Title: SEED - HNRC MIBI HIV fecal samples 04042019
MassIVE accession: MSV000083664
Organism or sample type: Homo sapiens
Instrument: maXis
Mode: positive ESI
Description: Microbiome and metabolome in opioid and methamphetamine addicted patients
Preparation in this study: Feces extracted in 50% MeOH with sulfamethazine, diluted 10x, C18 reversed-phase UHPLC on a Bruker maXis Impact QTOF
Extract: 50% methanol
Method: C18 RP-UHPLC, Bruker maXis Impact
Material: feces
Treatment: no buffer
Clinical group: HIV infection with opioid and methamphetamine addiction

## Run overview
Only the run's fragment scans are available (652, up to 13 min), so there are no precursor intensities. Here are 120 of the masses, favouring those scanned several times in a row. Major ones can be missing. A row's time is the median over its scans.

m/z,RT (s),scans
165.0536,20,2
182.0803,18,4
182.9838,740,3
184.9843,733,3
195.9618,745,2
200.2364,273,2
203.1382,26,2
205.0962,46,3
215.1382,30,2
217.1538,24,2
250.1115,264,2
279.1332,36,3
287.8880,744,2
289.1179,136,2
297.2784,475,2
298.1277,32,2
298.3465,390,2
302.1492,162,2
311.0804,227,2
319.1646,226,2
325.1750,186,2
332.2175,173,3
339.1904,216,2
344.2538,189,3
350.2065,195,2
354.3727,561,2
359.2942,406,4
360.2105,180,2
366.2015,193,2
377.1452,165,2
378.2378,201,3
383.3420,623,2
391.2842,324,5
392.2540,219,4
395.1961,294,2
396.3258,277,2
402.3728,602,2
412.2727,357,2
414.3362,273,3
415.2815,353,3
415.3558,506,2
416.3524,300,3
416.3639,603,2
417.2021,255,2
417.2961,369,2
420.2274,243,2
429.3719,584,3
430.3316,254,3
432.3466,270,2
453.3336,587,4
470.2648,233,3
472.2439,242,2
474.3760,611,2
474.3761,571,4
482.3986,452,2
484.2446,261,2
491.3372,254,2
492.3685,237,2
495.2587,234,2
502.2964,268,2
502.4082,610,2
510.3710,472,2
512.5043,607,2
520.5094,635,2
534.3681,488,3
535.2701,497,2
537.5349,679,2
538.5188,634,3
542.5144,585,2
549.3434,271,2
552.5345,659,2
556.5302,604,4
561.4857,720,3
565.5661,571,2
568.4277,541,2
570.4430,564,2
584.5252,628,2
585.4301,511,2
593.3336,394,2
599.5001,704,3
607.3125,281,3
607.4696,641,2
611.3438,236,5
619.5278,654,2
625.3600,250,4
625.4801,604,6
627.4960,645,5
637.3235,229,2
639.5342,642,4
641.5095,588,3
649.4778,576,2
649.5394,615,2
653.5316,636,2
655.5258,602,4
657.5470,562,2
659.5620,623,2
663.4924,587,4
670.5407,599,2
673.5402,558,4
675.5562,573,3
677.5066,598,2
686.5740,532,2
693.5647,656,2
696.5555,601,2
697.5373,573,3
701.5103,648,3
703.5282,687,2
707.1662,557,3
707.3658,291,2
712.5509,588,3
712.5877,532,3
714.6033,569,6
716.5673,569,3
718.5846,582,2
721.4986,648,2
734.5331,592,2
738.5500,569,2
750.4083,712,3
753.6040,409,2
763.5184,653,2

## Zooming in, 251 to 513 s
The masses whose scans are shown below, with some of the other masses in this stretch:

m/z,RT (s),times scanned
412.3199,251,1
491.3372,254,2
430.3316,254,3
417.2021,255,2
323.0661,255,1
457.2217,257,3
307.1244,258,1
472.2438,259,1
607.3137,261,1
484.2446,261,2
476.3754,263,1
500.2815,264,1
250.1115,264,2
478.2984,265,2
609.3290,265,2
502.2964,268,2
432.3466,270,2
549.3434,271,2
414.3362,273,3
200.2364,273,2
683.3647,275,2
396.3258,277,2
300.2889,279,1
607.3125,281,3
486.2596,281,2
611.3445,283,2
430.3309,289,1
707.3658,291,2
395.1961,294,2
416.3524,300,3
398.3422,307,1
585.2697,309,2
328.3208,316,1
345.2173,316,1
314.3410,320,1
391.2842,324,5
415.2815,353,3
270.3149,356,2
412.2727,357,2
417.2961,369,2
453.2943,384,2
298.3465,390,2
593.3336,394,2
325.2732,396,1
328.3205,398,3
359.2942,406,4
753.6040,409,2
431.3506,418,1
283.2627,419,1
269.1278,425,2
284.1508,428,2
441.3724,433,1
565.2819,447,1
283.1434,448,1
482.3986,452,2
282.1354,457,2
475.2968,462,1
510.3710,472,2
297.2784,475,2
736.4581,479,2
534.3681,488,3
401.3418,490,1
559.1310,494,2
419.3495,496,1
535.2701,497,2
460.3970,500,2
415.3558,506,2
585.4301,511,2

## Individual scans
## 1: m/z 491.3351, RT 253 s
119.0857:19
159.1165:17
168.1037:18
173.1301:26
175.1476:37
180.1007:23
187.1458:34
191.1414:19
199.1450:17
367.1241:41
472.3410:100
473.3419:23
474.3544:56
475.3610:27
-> By mass alone: 159.1165 C12H15+. No confident formula. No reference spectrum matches.

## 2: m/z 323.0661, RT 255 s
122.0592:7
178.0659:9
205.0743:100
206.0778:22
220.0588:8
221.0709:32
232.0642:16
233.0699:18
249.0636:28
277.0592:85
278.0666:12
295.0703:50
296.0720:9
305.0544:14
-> Likely formula C17H10N2O5 ([M+H]+, ion C17H11N2O5+). (p = 0.93).
Peak formulas, by exact mass:
  205.0743 = C14H9N2+
  233.0699 = C15H9N2O+ (loss of C2H2O4)
  249.0636 = C15H9N2O2+ (loss of C2H2O3)
  277.0592 = C16H9N2O3+ (loss of CH2O2)
  278.0666 = C16H10N2O3+•
  295.0703 = C16H11N2O4+ (loss of CO)
  305.0544 = C17H9N2O4+ (loss of H2O)
Structure candidates for C17H10N2O5 [M+H]+, most likely first:
  11% O=C(O)c1cc2c([nH]c3ccccc32)c(-c2ccc(C(=O)O)o2)n1 (in silico)
  4% O=C(O)c1cc2[nH]c3ccccc3c2c(-c2ccc(C(=O)O)o2)n1
  85% other

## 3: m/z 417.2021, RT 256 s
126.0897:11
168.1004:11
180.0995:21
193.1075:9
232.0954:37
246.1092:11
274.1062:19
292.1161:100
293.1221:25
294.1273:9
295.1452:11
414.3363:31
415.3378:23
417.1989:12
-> No confident formula. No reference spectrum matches.

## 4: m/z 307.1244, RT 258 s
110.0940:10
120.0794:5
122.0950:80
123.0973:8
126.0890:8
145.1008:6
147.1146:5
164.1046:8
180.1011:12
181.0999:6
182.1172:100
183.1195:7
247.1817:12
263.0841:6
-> By mass alone: 122.0950 C8H12N+, 120.0794 C8H10N+. No confident formula. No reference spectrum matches.

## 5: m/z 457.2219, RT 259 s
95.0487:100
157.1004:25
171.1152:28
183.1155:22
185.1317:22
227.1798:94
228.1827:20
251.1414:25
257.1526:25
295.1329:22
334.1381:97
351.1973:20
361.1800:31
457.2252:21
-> Ion formula probably C26H33O7+. (p = 0.79).
Peak formulas, by exact mass:
  95.0487 = C6H7O+
  157.1004 = C12H13+
  171.1152 = C13H15+
  183.1155 = C14H15+
  185.1317 = C14H17+
  251.1414 = C18H19O+
  257.1526 = C17H21O2+
  334.1381 = C18H22O6+•

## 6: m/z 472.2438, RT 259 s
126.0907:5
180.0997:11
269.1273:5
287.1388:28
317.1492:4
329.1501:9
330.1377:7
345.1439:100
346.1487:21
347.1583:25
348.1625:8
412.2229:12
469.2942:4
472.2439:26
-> Composition C25H34N3O6+; not identified further. A better scan would help confirm this.

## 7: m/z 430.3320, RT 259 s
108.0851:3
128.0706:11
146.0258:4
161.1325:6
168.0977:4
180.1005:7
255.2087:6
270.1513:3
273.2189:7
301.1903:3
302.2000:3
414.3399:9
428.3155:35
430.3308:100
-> Ion formula probably C27H44NO3+. A better scan would help confirm this.

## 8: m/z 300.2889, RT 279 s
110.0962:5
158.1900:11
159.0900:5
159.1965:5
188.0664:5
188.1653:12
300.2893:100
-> Ion formula probably C18H38NO2+.

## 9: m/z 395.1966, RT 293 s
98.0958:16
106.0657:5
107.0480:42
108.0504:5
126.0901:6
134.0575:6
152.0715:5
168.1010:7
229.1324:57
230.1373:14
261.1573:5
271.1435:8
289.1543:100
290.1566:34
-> Likely formula C23H26N2O4 ([M+H]+, ion C23H27N2O4+).

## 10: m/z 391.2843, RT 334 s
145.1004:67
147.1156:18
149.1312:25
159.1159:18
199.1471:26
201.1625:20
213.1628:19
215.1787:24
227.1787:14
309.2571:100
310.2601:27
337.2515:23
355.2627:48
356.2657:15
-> [M+H]+, C24H38O4, CC(CCC(=O)O)C1CCC2C3CCC4CC(O)CCC4(C)C3CC(=O)C12C, 12-Ketolithocholic acid [level 2].
Peak formulas, by exact mass:
  145.1004 = C11H13+
  147.1156 = C11H15+
  149.1312 = C11H17+
  159.1159 = C12H15+
  199.1471 = C15H19+
  201.1625 = C15H21+
  213.1628 = C16H21+
  215.1787 = C16H23+
  227.1787 = C17H23+
  337.2515 = C24H33O+ (loss of 3 H2O)

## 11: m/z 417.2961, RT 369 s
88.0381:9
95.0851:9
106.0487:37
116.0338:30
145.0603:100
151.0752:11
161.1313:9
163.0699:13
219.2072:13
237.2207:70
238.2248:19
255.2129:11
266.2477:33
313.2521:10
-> Likely formula C21H40N2O6 ([M+H]+, ion C21H41N2O6+). (p = 0.93). Class: Carboxylic acids and derivatives.
Peak formulas, by exact mass:
  88.0381 = C3H6NO2+
  95.0851 = C7H11+
  106.0487 = C3H8NO3+
  116.0338 = C4H6NO3+
  145.0603 = C5H9N2O3+
  161.1313 = C12H17+
  163.0699 = C5H11N2O4+
  237.2207 = C16H29O+
Structure candidates for C21H40N2O6 [M+H]+, most likely first:
  13% CCCCCCCCCCCCCC(O)CC(=O)NCC(=O)NC(CO)C(=O)O (in silico)
  7% CC(C)CCCCCCCCCCC(O)CC(=O)NCC(=O)NC(CO)C(=O)O (in silico)
  80% other

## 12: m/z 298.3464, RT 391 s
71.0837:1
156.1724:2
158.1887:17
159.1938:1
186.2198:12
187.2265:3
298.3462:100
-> Composition C20H44N+; not identified further. (p = 1.00).
Peak formulas, by exact mass:
  158.1887 = C10H24N+
  186.2198 = C12H28N+
  298.3462 = precursor

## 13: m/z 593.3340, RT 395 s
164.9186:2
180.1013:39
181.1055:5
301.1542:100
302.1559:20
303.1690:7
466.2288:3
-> Composition C33H45N4O6+; not identified further. (p = 1.00). Class: Tetrapyrroles and derivatives.
Peak formulas, by exact mass:
  180.1013 = C10H14NO2+
  301.1542 = C20H19N3+•
  303.1690 = C17H23N2O3+

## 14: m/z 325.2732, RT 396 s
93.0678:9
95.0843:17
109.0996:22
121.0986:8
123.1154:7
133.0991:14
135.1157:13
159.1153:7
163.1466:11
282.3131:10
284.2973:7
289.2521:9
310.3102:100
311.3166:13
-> Ion formula probably C20H37O3+. Some main peaks are unassigned, so the spectrum may be mixed.

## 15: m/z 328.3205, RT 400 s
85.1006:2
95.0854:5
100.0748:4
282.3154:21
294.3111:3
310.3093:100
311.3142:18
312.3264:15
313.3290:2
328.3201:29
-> Composition C20H42NO2+; not identified further. (p = 0.99).
Peak formulas, by exact mass:
  95.0854 = C7H11+
  310.3093 = C20H40NO+ (loss of H2O)
  328.3201 = precursor
Structure candidates for C20H41NO2 [M+H]+, most likely first:
  10% N,N-Dimethylsphingosine, CCCCCCCCCCCCCC=CC(O)C(CO)N(C)C
  90% other

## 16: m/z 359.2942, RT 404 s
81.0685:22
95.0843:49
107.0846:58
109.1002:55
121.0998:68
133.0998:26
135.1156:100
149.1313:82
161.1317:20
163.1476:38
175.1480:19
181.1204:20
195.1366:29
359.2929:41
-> Composition C24H39O2+; not identified further. (p = 1.00).
Peak formulas, by exact mass:
  81.0685 = C6H9+
  95.0843 = C7H11+
  107.0846 = C8H11+
  109.1002 = C8H13+
  121.0998 = C9H13+
  133.0998 = C10H13+
  135.1156 = C10H15+
  149.1313 = C11H17+
  161.1317 = C12H17+
  163.1476 = C12H19+
  181.1204 = C11H17O2+
  195.1366 = C12H19O2+
  359.2929 = precursor

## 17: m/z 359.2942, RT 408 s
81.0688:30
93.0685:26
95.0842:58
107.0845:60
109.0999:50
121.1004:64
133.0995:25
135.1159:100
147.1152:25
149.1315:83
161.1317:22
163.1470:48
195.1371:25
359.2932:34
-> Composition C24H39O2+; not identified further. (p = 1.00). Class: Steroids and steroid derivatives.
Peak formulas, by exact mass:
  81.0688 = C6H9+
  93.0685 = C7H9+
  95.0842 = C7H11+
  107.0845 = C8H11+
  109.0999 = C8H13+
  121.1004 = C9H13+
  133.0995 = C10H13+
  135.1159 = C10H15+
  147.1152 = C11H15+
  149.1315 = C11H17+
  161.1317 = C12H17+
  163.1470 = C12H19+
  195.1371 = C12H19O2+
  359.2932 = precursor

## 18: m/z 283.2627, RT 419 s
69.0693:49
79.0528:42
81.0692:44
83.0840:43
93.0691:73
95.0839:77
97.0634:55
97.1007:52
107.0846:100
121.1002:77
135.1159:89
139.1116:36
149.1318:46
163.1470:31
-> Composition C18H35O2+; not identified further. (p = 1.00).
Peak formulas, by exact mass:
  69.0693 = C5H9+
  79.0528 = C6H7+
  81.0692 = C6H9+
  83.0840 = C6H11+
  93.0691 = C7H9+
  95.0839 = C7H11+
  97.0634 = C6H9O+
  97.1007 = C7H13+
  107.0846 = C8H11+
  121.1002 = C9H13+
  135.1159 = C10H15+
  139.1116 = C9H15O+
  149.1318 = C11H17+

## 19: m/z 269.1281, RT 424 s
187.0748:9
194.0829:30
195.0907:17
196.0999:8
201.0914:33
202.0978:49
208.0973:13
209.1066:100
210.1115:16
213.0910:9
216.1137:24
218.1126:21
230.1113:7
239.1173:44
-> C16H17N2O2+ fits the precursor's mass; [M+H]+ of C16H16N2O2. Structure not assigned.
Peak formulas, by exact mass:
  187.0748 = C12H11O2+ (loss of C4H6N2)
  194.0829 = C13H10N2+•
  195.0907 = C13H11N2+ (loss of C3H6O2)
  202.0978 = C13H14O2+•
  208.0973 = C14H12N2+•
  209.1066 = C14H13N2+ (loss of C2H4O2)
  216.1137 = C14H16O2+•
  239.1173 = C15H15N2O+ (loss of CH2O)

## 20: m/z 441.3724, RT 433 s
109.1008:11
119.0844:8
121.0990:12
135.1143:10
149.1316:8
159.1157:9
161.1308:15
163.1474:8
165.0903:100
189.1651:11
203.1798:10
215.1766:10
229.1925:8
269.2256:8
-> Composition C30H49O2+; not identified further. (p = 0.99).
Peak formulas, by exact mass:
  109.1008 = C8H13+
  119.0844 = C9H11+
  149.1316 = C11H17+
  159.1157 = C12H15+
  161.1308 = C12H17+
  163.1474 = C12H19+
  165.0903 = C10H13O2+
  215.1766 = C16H23+
  229.1925 = C17H25+
  269.2256 = C20H29+

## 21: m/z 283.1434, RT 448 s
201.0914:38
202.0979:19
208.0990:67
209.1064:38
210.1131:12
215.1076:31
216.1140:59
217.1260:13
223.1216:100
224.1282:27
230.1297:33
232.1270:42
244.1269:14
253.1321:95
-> Ion formula probably C17H19N2O2+. (p = 0.68).
Peak formulas, by exact mass:
  202.0979 = C13H14O2+•
  208.0990 = C14H12N2+•
  209.1064 = C14H13N2+ (loss of C3H6O2)
  210.1131 = C14H14N2+•
  216.1140 = C14H16O2+•
  223.1216 = C15H15N2+ (loss of C2H4O2)
  224.1282 = C15H16N2+•
  253.1321 = C16H17N2O+ (loss of CH2O)

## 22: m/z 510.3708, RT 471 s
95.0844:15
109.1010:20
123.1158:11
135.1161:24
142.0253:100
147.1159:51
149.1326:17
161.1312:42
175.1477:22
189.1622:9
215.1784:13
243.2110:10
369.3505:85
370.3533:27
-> Level 2: C29H52NO4P | [M+H]+ | CC(C)CCCC(C)C1CCC2C3CC=C4CC(OP(=O)(O)OCCN)CCC4(C)C3CCC12C.
Peak formulas, by exact mass:
  95.0844 = C7H11+
  109.1010 = C8H13+
  123.1158 = C9H15+
  135.1161 = C10H15+
  142.0253 = C2H9NO4P+
  147.1159 = C11H15+
  161.1312 = C12H17+
  175.1477 = C13H19+
  189.1622 = C14H21+
  215.1784 = C16H23+
  369.3505 = C27H45+

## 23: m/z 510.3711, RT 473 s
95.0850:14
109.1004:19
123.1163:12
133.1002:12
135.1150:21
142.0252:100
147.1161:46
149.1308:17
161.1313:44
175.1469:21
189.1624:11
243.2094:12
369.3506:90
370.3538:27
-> [M+H]+ of C29H52NO4P; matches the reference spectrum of CC(C)CCCC(C)C1CCC2C3CC=C4CC(OP(=O)(O)OCCN)CCC4(C)C3CCC12C. Stereochemistry is not determined.
Peak formulas, by exact mass:
  95.0850 = C7H11+
  109.1004 = C8H13+
  123.1163 = C9H15+
  133.1002 = C10H13+
  135.1150 = C10H15+
  142.0252 = C2H9NO4P+
  147.1161 = C11H15+
  149.1308 = C11H17+
  161.1313 = C12H17+
  175.1469 = C13H19+
  189.1624 = C14H21+
  243.2094 = C18H27+
  369.3506 = C27H45+

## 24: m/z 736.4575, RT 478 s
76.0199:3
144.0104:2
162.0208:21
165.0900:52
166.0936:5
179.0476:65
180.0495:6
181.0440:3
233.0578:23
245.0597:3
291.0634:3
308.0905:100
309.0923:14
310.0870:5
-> Composition C39H66N3O8S+; not identified further. (p = 0.90).
Peak formulas, by exact mass:
  162.0208 = C5H8NO3S+
  165.0900 = C10H13O2+
  310.0870 = C18H16NO2S+

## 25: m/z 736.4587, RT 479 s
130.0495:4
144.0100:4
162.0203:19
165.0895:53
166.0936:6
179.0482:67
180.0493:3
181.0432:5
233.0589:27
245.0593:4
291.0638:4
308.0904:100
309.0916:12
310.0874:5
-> Composition C39H66N3O8S+; not identified further. (p = 0.96).
Peak formulas, by exact mass:
  162.0203 = C5H8NO3S+
  165.0895 = C10H13O2+
  179.0482 = C13H7O+
  181.0432 = C4H9N2O6+
  233.0589 = C16H9O2+
  310.0874 = C18H16NO2S+

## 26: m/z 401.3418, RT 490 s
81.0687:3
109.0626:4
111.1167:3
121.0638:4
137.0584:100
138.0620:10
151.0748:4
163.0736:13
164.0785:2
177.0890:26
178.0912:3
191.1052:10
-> Composition C27H45O2+; not identified further. (p = 0.99).
Peak formulas, by exact mass:
  137.0584 = C8H9O2+
  151.0748 = C9H11O2+
  163.0736 = C10H11O2+
  177.0890 = C11H13O2+
  191.1052 = C12H15O2+

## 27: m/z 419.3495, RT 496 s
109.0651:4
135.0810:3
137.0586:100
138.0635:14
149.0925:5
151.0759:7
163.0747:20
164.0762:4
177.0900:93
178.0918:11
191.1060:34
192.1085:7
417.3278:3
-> Likely formula C27H46O3 ([M+H]+, ion C27H47O3+). (p = 0.97). Class: Prenol lipids.
Peak formulas, by exact mass:
  137.0586 = C8H9O2+
  163.0747 = C10H11O2+
  177.0900 = C11H13O2+
  191.1060 = C12H15O2+
Structure candidates for C27H46O3 [M+H]+, most likely first:
  49% Cc1cc(O)cc2c1OC(C)(CCCC(C)CCCC(C)CCCC(C)CO)CC2
  51% other

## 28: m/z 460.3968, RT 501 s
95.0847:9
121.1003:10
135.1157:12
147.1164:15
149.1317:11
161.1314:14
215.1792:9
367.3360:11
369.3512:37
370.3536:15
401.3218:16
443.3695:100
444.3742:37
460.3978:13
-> Ion formula probably C30H54NS+. (p = 0.81).
Peak formulas, by exact mass:
  95.0847 = C7H11+
  121.1003 = C9H13+
  135.1157 = C10H15+
  147.1164 = C11H15+
  149.1317 = C11H17+
  161.1314 = C12H17+
  367.3360 = C24H47S+ (loss of C6H7N)
  369.3512 = C24H49S+ (loss of C6H5N)
  401.3218 = C27H45S+ (loss of C3H9N)
  443.3695 = C30H51S+ (loss of NH3)
  460.3978 = precursor

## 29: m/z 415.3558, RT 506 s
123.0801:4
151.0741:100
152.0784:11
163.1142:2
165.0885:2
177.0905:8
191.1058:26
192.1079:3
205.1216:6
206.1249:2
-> Likely formula C28H46O2 ([M+H]+, ion C28H47O2+). (p = 0.70).
Peak formulas, by exact mass:
  151.0741 = C9H11O2+
  177.0905 = C11H13O2+
  191.1058 = C12H15O2+
  205.1216 = C13H17O2+
Structure candidates for C28H46O2 [M+H]+, most likely first:
  28% CC(C)=CCCC(C)CCCC(C)CCCC1(C)CCc2cc(O)c(C)c(C)c2O1
  13% CC(C)=CCCC(C)CCCC(C)CCCC1(C)CCc2c(C)c(O)cc(C)c2O1
  59% other

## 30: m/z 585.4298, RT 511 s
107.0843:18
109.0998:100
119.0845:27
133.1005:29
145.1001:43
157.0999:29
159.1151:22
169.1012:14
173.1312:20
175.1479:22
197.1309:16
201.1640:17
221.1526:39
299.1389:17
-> Likely formula C40H56O3 ([M+H]+, ion C40H57O3+). (p = 0.81). Class: Prenol lipids.
Peak formulas, by exact mass:
  107.0843 = C8H11+
  109.0998 = C8H13+
  119.0845 = C9H11+
  133.1005 = C10H13+
  145.1001 = C11H13+
  157.0999 = C12H13+
  159.1151 = C12H15+
  173.1312 = C13H17+
  197.1309 = C15H17+
  221.1526 = C14H21O2+
Structure candidates for C40H56O3 [M+H]+, most likely first:
  24% Antheraxanthin, CC(C=CC=C(C)C=CC1=C(C)CC(O)CC1(C)C)=CC=CC=C(C)C=CC=C(C)C=CC12OC1(C)CC(O)CC2(C)C
  21% capsanthin, CC(C=CC=C(C)C=CC(=O)C1(C)CC(O)CC1(C)C)=CC=CC=C(C)C=CC=C(C)C=CC1=C(C)CC(O)CC1(C)C
  4% CC(=O)CCCC(C)(C)C(=O)C=CC(C)=CC=CC(C)=CC=CC=C(C)C=CC=C(C)C=CC12OC1(C)CCCC2(C)C
  51% other

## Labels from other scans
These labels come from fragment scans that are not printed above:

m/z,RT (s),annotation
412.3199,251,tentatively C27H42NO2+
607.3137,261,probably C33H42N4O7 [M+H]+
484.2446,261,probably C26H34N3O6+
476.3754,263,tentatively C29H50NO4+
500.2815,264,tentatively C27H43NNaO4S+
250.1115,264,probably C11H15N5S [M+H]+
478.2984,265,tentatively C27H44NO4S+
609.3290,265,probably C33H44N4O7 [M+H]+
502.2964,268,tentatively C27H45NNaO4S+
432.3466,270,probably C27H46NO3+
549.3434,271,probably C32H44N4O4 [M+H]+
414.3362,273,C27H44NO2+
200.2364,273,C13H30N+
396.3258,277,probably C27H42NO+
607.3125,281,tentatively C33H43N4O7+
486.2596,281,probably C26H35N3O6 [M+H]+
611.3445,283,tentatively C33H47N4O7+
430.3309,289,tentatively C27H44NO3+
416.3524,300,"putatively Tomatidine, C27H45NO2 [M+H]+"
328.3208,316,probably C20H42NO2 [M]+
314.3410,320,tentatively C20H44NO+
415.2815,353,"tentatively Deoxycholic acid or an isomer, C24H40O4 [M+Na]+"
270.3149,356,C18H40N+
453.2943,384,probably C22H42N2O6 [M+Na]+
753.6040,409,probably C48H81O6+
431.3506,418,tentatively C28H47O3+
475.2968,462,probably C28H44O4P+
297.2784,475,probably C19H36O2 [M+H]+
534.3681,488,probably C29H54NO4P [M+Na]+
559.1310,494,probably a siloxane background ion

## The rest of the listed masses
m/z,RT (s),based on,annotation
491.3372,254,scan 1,unknown
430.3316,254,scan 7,tentatively C27H44NO3+
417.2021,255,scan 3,unknown
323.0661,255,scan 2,probably C17H10N2O5 [M+H]+
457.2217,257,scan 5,tentatively C26H33O7+
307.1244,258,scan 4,unknown
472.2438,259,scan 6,probably C25H34N3O6+
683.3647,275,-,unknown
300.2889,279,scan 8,tentatively C18H38NO2+
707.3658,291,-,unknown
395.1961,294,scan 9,probably C23H26N2O4 [M+H]+
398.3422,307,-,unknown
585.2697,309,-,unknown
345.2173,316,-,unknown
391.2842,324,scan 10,"putatively 12-Ketolithocholic acid, C24H38O4 [M+H]+"
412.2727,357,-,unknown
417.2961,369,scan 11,probably C21H40N2O6 [M+H]+
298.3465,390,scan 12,C20H44N+
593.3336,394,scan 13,C33H45N4O6+
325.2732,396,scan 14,tentatively C20H37O3+ (the spectrum may be mixed)
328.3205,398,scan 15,C20H42NO2+
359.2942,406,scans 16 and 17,C24H39O2+
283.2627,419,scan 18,C18H35O2+
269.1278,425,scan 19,probably C16H16N2O2 [M+H]+
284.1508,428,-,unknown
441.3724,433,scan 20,C30H49O2+
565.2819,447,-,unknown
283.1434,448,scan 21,tentatively C17H19N2O2+
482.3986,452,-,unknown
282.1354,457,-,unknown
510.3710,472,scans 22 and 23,"putatively CC(C)CCCC(C)C1CCC2C3CC=C4CC(OP(=O)(O)OCCN)CCC4(C)C3CCC12C, C29H52NO4P [M+H]+"
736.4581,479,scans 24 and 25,C39H66N3O8S+
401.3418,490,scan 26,C27H45O2+
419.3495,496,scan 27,probably C27H46O3 [M+H]+
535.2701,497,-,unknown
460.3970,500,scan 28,tentatively C30H54NS+
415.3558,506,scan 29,probably C28H46O2 [M+H]+
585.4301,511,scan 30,probably C40H56O3 [M+H]+